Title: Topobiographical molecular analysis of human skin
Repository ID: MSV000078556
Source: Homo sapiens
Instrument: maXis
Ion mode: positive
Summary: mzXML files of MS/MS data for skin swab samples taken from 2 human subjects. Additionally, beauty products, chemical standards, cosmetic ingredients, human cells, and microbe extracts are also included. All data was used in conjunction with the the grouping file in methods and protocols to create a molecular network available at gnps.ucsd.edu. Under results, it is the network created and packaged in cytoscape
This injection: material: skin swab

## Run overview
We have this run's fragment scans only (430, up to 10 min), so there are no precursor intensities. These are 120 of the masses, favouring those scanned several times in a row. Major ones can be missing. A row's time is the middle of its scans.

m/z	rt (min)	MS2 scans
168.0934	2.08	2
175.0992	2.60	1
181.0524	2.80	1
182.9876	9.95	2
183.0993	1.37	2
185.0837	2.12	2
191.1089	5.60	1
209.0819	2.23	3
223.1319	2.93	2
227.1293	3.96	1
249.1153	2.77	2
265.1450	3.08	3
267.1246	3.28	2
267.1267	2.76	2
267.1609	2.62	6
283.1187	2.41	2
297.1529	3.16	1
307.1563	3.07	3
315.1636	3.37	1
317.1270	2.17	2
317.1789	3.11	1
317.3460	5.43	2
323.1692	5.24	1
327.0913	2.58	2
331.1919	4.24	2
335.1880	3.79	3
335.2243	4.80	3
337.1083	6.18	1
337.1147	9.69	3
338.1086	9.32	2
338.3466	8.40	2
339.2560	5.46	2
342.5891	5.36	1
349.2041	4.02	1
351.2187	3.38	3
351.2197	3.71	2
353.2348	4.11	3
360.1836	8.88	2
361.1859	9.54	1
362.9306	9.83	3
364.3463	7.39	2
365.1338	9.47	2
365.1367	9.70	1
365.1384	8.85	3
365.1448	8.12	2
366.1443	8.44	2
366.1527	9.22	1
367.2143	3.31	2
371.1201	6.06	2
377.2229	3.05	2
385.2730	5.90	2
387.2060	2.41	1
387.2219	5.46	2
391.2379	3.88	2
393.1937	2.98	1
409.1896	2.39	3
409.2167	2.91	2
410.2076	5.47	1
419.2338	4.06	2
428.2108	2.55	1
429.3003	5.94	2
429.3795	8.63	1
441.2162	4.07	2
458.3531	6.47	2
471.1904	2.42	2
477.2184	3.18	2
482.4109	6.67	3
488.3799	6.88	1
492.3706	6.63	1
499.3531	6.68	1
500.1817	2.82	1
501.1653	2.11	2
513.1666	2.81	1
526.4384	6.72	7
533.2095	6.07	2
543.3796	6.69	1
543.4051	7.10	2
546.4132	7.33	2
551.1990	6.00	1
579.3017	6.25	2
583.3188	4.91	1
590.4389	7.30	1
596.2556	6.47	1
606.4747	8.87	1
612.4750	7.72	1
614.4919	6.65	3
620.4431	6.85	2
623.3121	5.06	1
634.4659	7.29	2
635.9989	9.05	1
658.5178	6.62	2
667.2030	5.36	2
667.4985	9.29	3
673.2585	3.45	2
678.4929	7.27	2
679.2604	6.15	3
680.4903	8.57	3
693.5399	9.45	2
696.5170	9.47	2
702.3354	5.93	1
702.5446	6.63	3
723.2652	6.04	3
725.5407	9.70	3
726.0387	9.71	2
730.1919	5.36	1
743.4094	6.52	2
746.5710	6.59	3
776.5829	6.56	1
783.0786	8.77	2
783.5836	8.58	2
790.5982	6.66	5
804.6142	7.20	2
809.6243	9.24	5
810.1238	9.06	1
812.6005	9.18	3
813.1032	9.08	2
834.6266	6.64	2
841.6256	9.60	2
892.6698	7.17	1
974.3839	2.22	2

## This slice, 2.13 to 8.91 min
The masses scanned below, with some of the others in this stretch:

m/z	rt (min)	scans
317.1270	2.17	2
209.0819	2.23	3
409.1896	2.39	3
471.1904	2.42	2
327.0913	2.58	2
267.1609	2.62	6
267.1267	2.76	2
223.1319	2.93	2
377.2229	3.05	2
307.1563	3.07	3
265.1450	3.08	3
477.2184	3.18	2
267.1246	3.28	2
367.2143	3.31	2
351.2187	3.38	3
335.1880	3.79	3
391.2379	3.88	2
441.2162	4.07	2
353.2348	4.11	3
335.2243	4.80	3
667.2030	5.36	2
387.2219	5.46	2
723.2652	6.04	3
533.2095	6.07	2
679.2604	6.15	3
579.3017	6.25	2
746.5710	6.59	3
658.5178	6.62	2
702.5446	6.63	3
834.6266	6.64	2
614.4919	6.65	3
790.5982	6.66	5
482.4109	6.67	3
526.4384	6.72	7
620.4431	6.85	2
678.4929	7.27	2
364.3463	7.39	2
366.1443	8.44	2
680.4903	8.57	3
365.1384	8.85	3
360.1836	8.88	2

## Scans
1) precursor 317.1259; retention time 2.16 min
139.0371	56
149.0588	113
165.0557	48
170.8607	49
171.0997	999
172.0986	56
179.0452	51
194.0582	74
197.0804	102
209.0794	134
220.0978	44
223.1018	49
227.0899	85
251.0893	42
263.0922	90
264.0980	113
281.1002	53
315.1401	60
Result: Ion formula probably C14H21O8+. This scan alone may not settle the call.
Fragment ions: 281.1002: C14H17O6+ loss of 2 H2O; 263.0922: C14H15O5+ loss of 3 H2O; 251.0893: C13H15O5+; 227.0899: C11H15O5+ loss of C3H6O3; 209.0794: C11H13O4+; 197.0804: C10H13O4+; 171.0997: C9H15O3+; 165.0557: C9H9O3+; 149.0588: C9H9O2+; 139.0371: C7H7O3+

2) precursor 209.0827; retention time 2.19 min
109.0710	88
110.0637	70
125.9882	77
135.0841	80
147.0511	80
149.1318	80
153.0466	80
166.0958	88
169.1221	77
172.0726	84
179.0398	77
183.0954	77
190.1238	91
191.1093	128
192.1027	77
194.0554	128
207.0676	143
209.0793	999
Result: Ion formula probably C11H13O4+. This scan alone may not settle the call.

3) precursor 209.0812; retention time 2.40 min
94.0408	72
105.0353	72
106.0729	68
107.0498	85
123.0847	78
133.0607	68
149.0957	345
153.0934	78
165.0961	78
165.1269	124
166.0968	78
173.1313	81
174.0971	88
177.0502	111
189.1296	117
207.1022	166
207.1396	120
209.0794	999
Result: Ion formula probably C11H13O4+.

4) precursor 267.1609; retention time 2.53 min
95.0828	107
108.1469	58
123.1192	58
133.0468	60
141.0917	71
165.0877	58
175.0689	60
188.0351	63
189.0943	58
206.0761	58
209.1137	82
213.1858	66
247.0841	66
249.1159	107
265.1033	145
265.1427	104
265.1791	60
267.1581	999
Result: Ion formula probably C15H23O4+. This scan alone may not settle the call.

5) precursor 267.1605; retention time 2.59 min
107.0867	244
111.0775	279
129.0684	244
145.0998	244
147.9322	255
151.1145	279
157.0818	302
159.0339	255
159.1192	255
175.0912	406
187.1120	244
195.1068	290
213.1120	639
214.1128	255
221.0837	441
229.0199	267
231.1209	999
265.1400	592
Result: Ion formula probably C15H23O4+. This scan alone may not settle the call.

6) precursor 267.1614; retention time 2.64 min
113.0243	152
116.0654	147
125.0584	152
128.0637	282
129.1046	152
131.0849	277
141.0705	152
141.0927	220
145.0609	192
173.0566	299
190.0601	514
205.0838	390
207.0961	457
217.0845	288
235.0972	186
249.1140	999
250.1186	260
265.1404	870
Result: Ion formula probably C15H23O4+. This scan alone may not settle the call.

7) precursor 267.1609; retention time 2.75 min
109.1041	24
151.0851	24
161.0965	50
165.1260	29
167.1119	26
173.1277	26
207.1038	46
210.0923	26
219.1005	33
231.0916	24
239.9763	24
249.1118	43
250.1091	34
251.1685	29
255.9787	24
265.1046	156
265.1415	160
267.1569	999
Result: Ion formula probably C15H23O4+. This scan alone may not settle the call.

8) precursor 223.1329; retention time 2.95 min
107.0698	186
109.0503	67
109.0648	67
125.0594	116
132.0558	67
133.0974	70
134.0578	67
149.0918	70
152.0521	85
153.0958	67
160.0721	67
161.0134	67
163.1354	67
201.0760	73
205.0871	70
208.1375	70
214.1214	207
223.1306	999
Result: Ion formula probably C13H19O3+. This spectrum alone may not be enough to confirm it.

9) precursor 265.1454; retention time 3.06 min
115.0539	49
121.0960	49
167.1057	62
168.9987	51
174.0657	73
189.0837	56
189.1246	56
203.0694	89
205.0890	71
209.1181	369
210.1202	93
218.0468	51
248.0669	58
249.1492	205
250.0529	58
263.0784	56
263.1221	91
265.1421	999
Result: Ion formula probably C15H21O4+. This scan alone may not settle the call.

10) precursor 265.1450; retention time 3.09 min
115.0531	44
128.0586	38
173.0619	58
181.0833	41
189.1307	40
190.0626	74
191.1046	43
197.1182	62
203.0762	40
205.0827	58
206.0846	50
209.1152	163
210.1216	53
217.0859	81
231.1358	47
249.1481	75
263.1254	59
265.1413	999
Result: Ion formula probably C15H21O4+.
Fragment ions: 265.1413: precursor; 217.0859: C13H13O3+; 209.1152: C12H17O3+ loss of C3H4O; 205.0827: C12H13O3+ loss of C3H8O; 197.1182: C11H17O3+ loss of C4H4O; 191.1046: C12H15O2+ loss of C3H6O2; 181.0833: C10H13O3+ loss of C5H8O; 115.0531: C9H7+

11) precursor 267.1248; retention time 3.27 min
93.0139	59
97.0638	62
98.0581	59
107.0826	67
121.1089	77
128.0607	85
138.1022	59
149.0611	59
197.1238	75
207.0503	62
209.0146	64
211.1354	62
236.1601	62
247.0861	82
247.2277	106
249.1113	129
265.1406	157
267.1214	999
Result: Ion formula probably C14H19O5+. This scan alone may not settle the call.

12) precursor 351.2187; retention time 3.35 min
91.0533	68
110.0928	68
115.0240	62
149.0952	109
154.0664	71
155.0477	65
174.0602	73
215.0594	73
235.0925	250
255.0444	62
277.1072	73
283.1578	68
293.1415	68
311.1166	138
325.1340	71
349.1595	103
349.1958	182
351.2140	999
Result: Ion formula probably C20H31O5+. This scan alone may not settle the call.

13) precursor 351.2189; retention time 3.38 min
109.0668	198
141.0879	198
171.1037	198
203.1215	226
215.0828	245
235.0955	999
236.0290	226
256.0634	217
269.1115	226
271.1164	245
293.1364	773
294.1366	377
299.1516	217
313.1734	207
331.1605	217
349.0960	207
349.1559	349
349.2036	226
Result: Ion formula probably C20H31O5+. This scan alone may not settle the call.

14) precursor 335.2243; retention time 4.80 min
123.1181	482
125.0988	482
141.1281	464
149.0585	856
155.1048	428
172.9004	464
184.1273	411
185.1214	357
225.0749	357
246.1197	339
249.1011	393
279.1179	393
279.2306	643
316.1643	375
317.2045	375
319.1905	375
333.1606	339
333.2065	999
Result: Ion formula probably C20H31O4+. This scan alone may not settle the call.

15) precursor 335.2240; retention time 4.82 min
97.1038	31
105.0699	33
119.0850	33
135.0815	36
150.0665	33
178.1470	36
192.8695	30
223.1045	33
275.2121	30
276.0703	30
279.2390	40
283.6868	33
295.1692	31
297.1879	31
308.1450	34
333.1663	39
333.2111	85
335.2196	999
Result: Ion formula probably C20H31O4+. This scan alone may not settle the call.

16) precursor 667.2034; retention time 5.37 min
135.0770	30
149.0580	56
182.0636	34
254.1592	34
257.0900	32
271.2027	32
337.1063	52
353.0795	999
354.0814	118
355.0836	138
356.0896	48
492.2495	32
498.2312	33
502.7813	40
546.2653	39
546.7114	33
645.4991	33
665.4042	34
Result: Ion formula probably C32H36NaO14+. This scan alone may not settle the call.

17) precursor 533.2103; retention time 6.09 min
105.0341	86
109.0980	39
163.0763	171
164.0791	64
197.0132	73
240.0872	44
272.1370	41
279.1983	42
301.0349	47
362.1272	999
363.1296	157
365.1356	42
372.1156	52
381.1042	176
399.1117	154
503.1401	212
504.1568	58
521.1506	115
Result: [M+H]+ of C26H25FN8O4, probably C#CCN(Cc1cc2c(=O)[nH]c(C)nc2cc1C)c1ccc(C(=O)NC(CCc2nn[nH]n2)C(=O)O)c(F)c1. Likely class: Benzene and substituted derivatives.
Ranked candidates for C26H25FN8O4 [M+H]+: C#CCN(Cc1cc2c(=O)[nH]c(C)nc2cc1C)c1ccc(C(=O)NC(CCc2nn[nH]n2)C(=O)O)c(F)c1 0.76; not listed 0.24

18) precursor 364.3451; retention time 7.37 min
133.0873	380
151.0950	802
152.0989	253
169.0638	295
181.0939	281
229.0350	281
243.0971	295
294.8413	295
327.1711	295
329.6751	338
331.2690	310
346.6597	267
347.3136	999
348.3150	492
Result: Ion formula probably C20H46NO4+. This scan alone may not settle the call. Some main peaks are unassigned, so the spectrum may be mixed.

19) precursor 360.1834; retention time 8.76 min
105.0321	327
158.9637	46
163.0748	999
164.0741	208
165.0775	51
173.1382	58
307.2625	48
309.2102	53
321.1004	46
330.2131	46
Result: Likely Di(propylene glycol) dibenzoate, CC(COCC(C)OC(=O)c1ccccc1)OC(=O)c1ccccc1 or a close isomer (C20H22O5, [M+NH4]+). Likely class: Benzene and substituted derivatives.
Ranked candidates for C20H22O5 [M+NH4]+: Di(propylene glycol) dibenzoate, CC(COCC(C)OC(=O)c1ccccc1)OC(=O)c1ccccc1 0.34; 2-(2-benzoyloxypropoxy)propyl benzoate, CC(COC(=O)c1ccccc1)OCC(C)OC(=O)c1ccccc1 0.14; 2-(1-benzoyloxypropan-2-yloxy)propyl benzoate, CC(COC(=O)c1ccccc1)OC(C)COC(=O)c1ccccc1 0.06; 3-(3-benzoyloxypropoxy)propyl benzoate, O=C(OCCCOCCCOC(=O)c1ccccc1)c1ccccc1 0.04; not listed 0.42
Fragment ions: 163.0748: C10H11O2+; 105.0321: C7H5O+

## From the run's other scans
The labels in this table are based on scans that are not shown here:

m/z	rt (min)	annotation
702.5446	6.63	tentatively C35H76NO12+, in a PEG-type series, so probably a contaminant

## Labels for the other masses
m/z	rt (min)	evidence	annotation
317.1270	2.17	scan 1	tentatively C14H21O8+
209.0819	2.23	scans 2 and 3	tentatively C11H13O4+
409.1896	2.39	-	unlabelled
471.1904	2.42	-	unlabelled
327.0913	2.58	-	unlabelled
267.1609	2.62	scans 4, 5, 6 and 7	tentatively C15H23O4+
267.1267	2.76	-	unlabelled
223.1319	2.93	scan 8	tentatively C13H19O3+
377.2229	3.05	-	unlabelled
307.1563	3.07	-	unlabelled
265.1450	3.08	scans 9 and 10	tentatively C15H21O4+
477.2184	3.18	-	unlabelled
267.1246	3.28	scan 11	tentatively C14H19O5+
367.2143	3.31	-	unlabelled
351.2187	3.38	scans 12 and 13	tentatively C20H31O5+
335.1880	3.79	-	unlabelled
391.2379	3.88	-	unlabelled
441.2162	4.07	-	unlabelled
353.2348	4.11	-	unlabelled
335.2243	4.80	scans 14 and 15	tentatively C20H31O4+
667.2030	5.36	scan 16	tentatively C32H36NaO14+
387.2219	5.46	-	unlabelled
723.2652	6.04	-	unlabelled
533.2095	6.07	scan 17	likely C#CCN(Cc1cc2c(=O)[nH]c(C)nc2cc1C)c1ccc(C(=O)NC(CCc2nn[nH]n2)C(=O)O)c(F)c1, C26H25FN8O4 [M+H]+
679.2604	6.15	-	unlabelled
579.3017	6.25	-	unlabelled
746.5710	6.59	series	likely an ethoxylated polymer, in a series 44.026 Da apart in neutral mass
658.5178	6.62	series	likely an ethoxylated polymer, in a series 44.026 Da apart in neutral mass
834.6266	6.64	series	likely an ethoxylated polymer, in a series 44.026 Da apart in neutral mass
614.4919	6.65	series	likely an ethoxylated polymer, in a series 44.026 Da apart in neutral mass
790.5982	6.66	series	likely an ethoxylated polymer, in a series 44.026 Da apart in neutral mass
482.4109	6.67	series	likely an ethoxylated polymer, in a series 44.026 Da apart in neutral mass
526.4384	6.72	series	likely an ethoxylated polymer, in a series 44.026 Da apart in neutral mass
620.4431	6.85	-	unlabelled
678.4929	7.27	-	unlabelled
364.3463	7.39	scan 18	tentatively C20H46NO4+ (the spectrum may be mixed)
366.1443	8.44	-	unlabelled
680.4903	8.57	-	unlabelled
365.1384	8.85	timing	probably [M+Na]+ of the molecule that gives 360.1836 (likely Di(propylene glycol) dibenzoate or an isomer), usually a lab contaminant
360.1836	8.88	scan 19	likely Di(propylene glycol) dibenzoate or an isomer, C20H22O5 [M+NH4]+, usually a lab contaminant

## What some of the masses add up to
- At 8.88 min, 2 masses probably come from one molecule, likely Di(propylene glycol) dibenzoate or an isomer (C20H22O5), usually a lab contaminant: 360.1836 [M+NH4]+ and 365.1384 [M+Na]+.